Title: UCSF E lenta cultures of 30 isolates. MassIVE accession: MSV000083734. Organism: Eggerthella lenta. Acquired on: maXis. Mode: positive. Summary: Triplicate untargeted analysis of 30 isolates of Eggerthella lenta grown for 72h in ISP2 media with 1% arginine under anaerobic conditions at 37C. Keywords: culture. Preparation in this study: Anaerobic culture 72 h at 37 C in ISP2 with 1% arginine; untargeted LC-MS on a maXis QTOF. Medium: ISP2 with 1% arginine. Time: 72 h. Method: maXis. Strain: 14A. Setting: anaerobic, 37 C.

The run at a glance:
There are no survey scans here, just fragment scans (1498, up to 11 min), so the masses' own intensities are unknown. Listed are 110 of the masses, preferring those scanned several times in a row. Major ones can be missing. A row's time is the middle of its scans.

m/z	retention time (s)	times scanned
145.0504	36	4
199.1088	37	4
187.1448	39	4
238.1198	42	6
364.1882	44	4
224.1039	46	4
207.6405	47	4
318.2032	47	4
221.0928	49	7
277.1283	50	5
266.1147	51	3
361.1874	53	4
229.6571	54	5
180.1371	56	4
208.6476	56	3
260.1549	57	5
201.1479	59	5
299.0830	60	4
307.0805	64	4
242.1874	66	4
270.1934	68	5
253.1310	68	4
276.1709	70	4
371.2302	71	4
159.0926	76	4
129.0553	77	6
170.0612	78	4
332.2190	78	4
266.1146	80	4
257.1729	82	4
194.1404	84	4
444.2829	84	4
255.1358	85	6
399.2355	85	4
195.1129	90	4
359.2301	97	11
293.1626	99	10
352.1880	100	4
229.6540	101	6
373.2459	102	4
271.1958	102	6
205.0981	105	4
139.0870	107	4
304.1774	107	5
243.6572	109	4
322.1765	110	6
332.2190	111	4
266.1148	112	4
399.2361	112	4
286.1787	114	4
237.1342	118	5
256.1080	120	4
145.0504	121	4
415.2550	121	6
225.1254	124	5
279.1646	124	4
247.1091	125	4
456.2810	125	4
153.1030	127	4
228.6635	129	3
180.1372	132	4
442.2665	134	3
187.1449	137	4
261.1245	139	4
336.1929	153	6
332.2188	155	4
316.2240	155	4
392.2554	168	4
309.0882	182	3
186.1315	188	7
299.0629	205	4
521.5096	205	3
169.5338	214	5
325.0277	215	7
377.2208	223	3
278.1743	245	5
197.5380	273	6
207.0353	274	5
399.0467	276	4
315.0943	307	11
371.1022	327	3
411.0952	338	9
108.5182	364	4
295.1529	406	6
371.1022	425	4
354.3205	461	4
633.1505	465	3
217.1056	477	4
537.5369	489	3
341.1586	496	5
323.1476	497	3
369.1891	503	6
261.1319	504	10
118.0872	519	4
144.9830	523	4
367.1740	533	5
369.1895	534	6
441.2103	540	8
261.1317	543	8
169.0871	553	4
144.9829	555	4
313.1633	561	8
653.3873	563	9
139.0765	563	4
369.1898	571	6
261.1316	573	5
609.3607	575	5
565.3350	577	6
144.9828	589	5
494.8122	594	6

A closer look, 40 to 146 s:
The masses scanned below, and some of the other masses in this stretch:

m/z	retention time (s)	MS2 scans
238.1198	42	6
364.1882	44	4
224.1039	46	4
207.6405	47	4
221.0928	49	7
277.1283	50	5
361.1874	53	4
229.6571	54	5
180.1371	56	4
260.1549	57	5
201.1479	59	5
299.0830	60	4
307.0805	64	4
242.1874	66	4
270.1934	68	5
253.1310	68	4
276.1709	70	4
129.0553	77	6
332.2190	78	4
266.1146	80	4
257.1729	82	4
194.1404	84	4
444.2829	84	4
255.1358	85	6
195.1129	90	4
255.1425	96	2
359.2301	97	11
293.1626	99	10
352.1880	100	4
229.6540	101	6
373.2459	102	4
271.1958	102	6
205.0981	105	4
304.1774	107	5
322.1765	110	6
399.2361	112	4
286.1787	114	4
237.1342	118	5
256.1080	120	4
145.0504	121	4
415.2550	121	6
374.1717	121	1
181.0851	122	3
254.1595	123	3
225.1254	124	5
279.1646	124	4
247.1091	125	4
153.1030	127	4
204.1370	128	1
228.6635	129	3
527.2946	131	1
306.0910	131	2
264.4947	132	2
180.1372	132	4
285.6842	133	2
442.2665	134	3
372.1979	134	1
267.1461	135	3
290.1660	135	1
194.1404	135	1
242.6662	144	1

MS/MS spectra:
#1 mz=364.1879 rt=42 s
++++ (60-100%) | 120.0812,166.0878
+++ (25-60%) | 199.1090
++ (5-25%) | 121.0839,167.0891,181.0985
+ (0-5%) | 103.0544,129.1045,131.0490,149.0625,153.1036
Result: Ion C18H26N3O5+, likely [M+H]+ of C18H25N3O5; structure open. Estimated probability 0.97.
Annotated peaks:
  103.0544 = C8H7+
  120.0812 = C8H10N+
  181.0985 = C9H13N2O2+
  199.1090 = C9H15N2O3+

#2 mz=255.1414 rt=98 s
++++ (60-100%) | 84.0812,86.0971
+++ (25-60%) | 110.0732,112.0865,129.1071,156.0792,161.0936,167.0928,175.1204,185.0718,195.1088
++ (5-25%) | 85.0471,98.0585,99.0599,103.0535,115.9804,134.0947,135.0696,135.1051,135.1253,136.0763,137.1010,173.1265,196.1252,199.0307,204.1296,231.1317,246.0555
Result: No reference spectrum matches. No confident formula. Small ions: 112.0865 C5H10N3+, 84.0812 C5H10N+. Commonly read as 84.0812 (lysine or pipecolate immonium), though other structures fit.

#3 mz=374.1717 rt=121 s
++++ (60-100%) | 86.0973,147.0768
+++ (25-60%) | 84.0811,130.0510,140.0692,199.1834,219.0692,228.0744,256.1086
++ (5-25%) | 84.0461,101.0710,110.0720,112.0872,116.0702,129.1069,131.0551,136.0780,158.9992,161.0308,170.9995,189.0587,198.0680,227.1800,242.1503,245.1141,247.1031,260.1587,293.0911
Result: Best ion formula, uncertain: C17H25N3NaO5+. Another ion of the same compound would help confirm this. Estimated probability 0.62.
Annotated peaks:
  84.0811 = C5H10N+
  86.0973 = C5H12N+
  101.0710 = C4H9N2O+
  110.0720 = C5H8N3+
  112.0872 = C5H10N3+
  116.0702 = C5H10NO2+
  130.0510 = C5H8NO3+
  140.0692 = C5H11NNaO2+
  147.0768 = C5H11N2O3+
  198.0680 = C13H10O2+•
  219.0692 = C15H9NO+•
  228.0744 = C10H11N3NaO2+
  242.1503 = C11H20N3O3+
  256.1086 = C14H14N3O2+

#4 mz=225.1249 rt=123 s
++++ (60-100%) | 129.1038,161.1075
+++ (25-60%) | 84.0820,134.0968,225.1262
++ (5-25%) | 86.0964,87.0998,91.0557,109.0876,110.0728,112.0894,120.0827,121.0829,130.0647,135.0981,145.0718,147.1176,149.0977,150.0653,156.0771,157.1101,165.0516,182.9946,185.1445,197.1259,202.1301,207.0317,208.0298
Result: Best ion formula, uncertain: C11H17N2O3+. A better scan would help confirm this.

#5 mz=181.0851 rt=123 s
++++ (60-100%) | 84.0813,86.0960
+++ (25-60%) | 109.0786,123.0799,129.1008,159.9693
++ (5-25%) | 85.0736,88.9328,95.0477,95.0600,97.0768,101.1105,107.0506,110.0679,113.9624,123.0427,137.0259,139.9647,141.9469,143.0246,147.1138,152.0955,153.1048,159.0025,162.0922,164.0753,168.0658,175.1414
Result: Likely inorganic or metal-containing ion. A better scan would help confirm this. Estimated probability 0.73.

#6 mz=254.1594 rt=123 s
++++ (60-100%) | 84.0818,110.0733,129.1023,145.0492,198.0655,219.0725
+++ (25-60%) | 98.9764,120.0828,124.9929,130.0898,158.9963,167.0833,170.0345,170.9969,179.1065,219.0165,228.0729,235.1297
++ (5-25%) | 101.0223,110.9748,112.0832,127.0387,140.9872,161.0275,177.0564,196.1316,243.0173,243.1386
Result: Best ion formula, uncertain: C10H24NO6+. A better scan would help confirm this. Much of the strong signal is not assigned to this ion.

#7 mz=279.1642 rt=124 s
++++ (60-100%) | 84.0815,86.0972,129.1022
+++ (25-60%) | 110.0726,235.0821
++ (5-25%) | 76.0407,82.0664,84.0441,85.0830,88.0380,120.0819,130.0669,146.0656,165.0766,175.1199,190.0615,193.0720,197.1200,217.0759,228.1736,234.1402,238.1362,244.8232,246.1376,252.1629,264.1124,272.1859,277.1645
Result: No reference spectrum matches. No confident formula. Small ions: 120.0819 C8H10N+, 86.0972 C5H12N+, 84.0815 C5H10N+, 84.0441 C4H6NO+. Commonly read as 120.0819 (phenylalanine immonium), 86.0972 (leucine or isoleucine immonium), 84.0815 (lysine or pipecolate immonium), though other structures fit.

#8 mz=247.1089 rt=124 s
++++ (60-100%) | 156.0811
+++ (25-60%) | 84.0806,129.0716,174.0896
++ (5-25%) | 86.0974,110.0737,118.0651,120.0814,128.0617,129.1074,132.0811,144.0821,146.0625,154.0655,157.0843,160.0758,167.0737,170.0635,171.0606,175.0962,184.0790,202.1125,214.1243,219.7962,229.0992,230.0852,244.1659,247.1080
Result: The ion is C13H15N2O3+. A better scan would help confirm this. Estimated probability 0.96.
Annotated peaks:
  84.0806 = C5H10N+
  118.0651 = C8H8N+
  120.0814 = C8H10N+
  128.0617 = C10H8+•
  132.0811 = C9H10N+
  144.0821 = C10H10N+
  154.0655 = C11H8N+ (C2H7NO3 lost)
  156.0811 = C11H10N+ (C2H5NO3 lost)
  160.0758 = C10H10NO+ (C3H5NO2 lost)
  247.1080 = C13H15N2O3+ (precursor)

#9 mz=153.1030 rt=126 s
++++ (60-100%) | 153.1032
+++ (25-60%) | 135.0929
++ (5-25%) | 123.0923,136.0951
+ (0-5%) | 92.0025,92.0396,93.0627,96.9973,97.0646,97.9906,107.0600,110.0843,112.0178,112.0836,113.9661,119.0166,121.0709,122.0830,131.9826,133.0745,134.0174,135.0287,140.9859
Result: The ion is C8H13N2O+. A better scan would help confirm this. Estimated probability 0.98.
Annotated peaks:
  97.0646 = C6H9O+ (C2H4N2 lost)
  107.0600 = C6H7N2+ (C2H6O lost)
  123.0923 = C7H11N2+ (CH2O lost)
  135.0929 = C8H11N2+ (H2O lost)
  153.1032 = C8H13N2O+ (precursor)

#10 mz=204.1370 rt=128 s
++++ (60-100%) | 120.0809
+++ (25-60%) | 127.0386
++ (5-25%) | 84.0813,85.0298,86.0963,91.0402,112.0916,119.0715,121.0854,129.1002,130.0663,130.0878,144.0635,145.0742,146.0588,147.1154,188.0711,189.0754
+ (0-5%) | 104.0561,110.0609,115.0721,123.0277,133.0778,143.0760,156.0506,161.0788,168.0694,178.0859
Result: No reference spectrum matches. No confident formula. Small ions: 130.0663 C9H8N+, 120.0809 C8H10N+, 119.0715 C5H11O3+, 86.0963 C5H12N+, 84.0813 C5H10N+. Commonly read as 120.0809 (phenylalanine immonium), 86.0963 (leucine or isoleucine immonium), 84.0813 (lysine or pipecolate immonium), though other structures fit.

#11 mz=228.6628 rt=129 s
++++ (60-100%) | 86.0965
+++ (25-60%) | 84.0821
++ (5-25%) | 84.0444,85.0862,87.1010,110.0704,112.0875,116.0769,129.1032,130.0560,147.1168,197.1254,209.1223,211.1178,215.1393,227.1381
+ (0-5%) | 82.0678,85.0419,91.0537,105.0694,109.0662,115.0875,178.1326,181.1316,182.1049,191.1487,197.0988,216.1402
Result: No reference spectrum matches. No confident formula.

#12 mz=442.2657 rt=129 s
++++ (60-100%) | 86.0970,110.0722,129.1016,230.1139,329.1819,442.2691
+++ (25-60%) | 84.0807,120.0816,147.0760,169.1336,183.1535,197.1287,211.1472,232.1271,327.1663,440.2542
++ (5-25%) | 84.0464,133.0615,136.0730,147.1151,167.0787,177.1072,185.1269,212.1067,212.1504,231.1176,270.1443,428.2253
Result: Ion C20H36N5O6+, likely [M+H]+ of C20H35N5O6; structure open. Estimated probability 0.76.
Annotated peaks:
  84.0807 = C5H10N+
  86.0970 = C5H12N+
  110.0722 = C5H8N3+
  120.0816 = C8H10N+
  129.1016 = C6H13N2O+
  133.0615 = C4H9N2O3+
  147.0760 = C5H11N2O3+
  169.1336 = C9H17N2O+
  197.1287 = C10H17N2O2+
  211.1472 = C16H19+
  212.1067 = C14H14NO+
  230.1139 = C9H16N3O4+
  270.1443 = C12H20N3O4+
  327.1663 = C14H23N4O5+
  329.1819 = C14H25N4O5+
  442.2691 = C20H36N5O6+ (precursor)

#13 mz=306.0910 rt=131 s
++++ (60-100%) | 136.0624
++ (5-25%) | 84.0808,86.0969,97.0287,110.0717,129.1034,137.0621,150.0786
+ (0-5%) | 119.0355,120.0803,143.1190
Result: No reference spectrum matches. Ranked ion formulas (unconfirmed): C14H16N3O3S+ 0.81. The first would be C14H15N3O3S as [M+H]+. Assuming C14H16N3O3S+: assigned ions: 120.0803 C8H10N+, 110.0717 C5H8N3+, 97.0287 C5H5O2+, 84.0808 C5H10N+.

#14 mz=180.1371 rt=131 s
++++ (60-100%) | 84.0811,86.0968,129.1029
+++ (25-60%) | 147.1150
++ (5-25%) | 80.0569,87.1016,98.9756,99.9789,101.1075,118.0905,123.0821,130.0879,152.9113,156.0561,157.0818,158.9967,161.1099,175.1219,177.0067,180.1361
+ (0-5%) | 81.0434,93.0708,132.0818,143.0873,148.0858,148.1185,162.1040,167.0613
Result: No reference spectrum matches. No confident formula. Small ions: 86.0968 C5H12N+, 84.0811 C5H10N+. Commonly read as 86.0968 (leucine or isoleucine immonium), 84.0811 (lysine or pipecolate immonium), though other structures fit.

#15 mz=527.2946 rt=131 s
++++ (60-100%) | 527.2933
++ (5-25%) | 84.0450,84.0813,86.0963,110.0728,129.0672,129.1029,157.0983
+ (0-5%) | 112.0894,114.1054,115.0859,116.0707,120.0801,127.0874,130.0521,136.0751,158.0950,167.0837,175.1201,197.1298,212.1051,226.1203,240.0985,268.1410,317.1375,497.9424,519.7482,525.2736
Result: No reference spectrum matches. No confident formula. Small ions: 129.1029 C6H13N2O+, 127.0874 C6H11N2O+, 116.0707 C5H10NO2+, 115.0859 C5H11N2O+, 86.0963 C5H12N+, 84.0813 C5H10N+, 84.0450 C4H6NO+. Commonly read as 86.0963 (leucine or isoleucine immonium), 84.0813 (lysine or pipecolate immonium), 84.0450 (glutamate or glutamine fragment), though other structures fit.

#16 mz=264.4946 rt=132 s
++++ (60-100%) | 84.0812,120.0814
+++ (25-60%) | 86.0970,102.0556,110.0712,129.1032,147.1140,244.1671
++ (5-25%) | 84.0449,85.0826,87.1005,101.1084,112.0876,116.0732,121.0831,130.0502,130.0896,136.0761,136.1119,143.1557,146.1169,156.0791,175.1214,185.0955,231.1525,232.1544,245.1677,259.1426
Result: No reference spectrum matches. No confident formula.

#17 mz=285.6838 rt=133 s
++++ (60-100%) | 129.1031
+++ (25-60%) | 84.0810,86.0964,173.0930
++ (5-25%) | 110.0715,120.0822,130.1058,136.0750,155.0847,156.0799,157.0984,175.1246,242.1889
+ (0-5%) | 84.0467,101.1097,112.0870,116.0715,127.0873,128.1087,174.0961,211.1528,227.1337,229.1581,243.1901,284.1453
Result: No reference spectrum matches. No confident formula. Small ions: 84.0810 C5H10N+. Commonly read as 84.0810 (lysine or pipecolate immonium), though other structures fit.

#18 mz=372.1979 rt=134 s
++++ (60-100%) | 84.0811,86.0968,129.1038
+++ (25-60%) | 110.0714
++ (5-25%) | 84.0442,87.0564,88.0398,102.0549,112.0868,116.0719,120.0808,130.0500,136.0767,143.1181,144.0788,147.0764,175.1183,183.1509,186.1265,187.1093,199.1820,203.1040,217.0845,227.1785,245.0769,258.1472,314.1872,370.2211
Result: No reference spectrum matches. No confident formula. Small ions: 147.0764 C5H11N2O3+, 136.0767 C8H10NO+, 130.0500 C5H8NO3+, 120.0808 C8H10N+, 112.0868 C5H10N3+, 102.0549 C4H8NO2+, 88.0398 C3H6NO2+, 87.0564 C3H7N2O+, 86.0968 C5H12N+, 84.0811 C5H10N+, 84.0442 C4H6NO+. Commonly read as 136.0767 (tyrosine immonium), 86.0968 (leucine or isoleucine immonium), 84.0811 (lysine or pipecolate immonium), though other structures fit.

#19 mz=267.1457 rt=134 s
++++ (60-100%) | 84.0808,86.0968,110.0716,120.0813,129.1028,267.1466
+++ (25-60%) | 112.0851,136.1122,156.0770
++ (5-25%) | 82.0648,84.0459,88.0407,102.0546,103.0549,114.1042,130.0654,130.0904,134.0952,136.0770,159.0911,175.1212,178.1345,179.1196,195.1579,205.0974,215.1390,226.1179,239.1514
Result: Best ion formula, uncertain: C12H19N4O3+. Estimated probability 0.76.
Annotated peaks:
  82.0648 = C5H8N+
  84.0808 = C5H10N+
  86.0968 = C5H12N+
  102.0546 = C4H8NO2+
  103.0549 = C8H7+
  110.0716 = C5H8N3+
  120.0813 = C8H10N+
  129.1028 = C6H13N2O+
  130.0654 = C9H8N+
  136.0770 = C8H10NO+
  136.1122 = C9H14N+
  156.0770 = C6H10N3O2+
  159.0911 = C10H11N2+
  178.1345 = C10H16N3+ (C2H3NO3 lost)
  205.0974 = C11H13N2O2+ (CH6N2O lost)
  226.1179 = C10H16N3O3+ (C2H3N lost)
  239.1514 = C11H19N4O2+ (CO lost)
  267.1466 = C12H19N4O3+ (precursor)

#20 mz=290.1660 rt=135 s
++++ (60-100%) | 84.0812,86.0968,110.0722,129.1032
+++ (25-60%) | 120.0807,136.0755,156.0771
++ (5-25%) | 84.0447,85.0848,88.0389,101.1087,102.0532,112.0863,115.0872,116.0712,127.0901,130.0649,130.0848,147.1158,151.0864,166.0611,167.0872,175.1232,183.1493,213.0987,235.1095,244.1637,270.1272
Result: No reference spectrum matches. No confident formula. Small ions: 130.0649 C9H8N+, 129.1032 C6H13N2O+, 120.0807 C8H10N+, 115.0872 C5H11N2O+, 112.0863 C5H10N3+, 88.0389 C3H6NO2+, 86.0968 C5H12N+, 84.0812 C5H10N+, 84.0447 C4H6NO+. Commonly read as 120.0807 (phenylalanine immonium), 86.0968 (leucine or isoleucine immonium), 84.0812 (lysine or pipecolate immonium), though other structures fit.

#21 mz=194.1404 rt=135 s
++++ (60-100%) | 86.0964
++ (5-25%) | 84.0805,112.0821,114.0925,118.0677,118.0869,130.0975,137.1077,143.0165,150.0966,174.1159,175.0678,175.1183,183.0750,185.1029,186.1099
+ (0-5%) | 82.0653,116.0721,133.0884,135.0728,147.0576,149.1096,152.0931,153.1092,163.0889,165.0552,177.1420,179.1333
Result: Best ion formula, uncertain: C9H16N5+. Estimated probability 0.60.
Annotated peaks:
  82.0653 = C5H8N+
  84.0805 = C5H10N+
  86.0964 = C5H12N+
  137.1077 = C8H13N2+ (CH3N3 lost)
  152.0931 = C6H10N5+ (C3H6 lost)

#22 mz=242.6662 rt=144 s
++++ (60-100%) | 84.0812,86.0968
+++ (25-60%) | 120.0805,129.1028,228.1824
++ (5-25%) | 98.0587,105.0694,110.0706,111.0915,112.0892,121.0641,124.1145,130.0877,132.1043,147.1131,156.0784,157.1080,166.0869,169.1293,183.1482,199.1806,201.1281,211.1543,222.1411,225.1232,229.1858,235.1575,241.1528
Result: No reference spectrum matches. No confident formula.

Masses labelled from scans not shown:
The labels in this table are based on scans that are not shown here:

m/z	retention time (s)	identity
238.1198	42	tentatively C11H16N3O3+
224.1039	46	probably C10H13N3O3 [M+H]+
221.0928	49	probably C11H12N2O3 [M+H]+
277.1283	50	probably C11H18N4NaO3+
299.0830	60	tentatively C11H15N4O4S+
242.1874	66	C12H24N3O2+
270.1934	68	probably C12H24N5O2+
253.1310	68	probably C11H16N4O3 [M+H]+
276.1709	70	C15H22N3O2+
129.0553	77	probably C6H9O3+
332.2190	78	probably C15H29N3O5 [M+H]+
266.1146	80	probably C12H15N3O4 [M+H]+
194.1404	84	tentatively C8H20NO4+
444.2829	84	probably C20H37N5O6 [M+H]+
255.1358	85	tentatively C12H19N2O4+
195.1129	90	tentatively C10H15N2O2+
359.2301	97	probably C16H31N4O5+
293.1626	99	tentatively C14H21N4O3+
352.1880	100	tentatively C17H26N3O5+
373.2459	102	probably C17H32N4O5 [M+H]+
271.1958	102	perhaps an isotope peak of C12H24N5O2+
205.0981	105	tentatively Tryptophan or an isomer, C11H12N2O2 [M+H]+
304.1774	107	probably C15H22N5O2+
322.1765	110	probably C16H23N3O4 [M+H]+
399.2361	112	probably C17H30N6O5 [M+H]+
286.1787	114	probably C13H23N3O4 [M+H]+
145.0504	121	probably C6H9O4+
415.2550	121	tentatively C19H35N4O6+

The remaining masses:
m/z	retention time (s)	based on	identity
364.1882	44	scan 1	probably C18H25N3O5 [M+H]+
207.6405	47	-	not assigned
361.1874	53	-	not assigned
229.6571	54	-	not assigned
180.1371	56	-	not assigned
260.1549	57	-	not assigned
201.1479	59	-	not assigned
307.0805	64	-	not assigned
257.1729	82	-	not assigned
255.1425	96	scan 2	not assigned
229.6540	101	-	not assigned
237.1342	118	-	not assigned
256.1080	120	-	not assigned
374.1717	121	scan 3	tentatively C17H25N3NaO5+
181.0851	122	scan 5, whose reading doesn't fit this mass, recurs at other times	not assigned (perhaps background, or a peak's tail)
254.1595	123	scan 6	tentatively C10H24NO6+ (the spectrum may be mixed)
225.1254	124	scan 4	tentatively C11H17N2O3+
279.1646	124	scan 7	not assigned
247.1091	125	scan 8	probably C13H15N2O3+
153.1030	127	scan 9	probably C8H13N2O+
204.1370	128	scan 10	not assigned
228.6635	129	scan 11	not assigned
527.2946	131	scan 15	not assigned
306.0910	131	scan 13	not assigned
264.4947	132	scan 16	not assigned
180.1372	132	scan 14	not assigned
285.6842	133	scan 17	not assigned
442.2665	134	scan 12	probably C20H35N5O6 [M+H]+
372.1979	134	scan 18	not assigned
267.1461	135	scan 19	tentatively C12H19N4O3+
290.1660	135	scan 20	not assigned
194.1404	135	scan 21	tentatively C9H16N5+
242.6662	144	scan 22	not assigned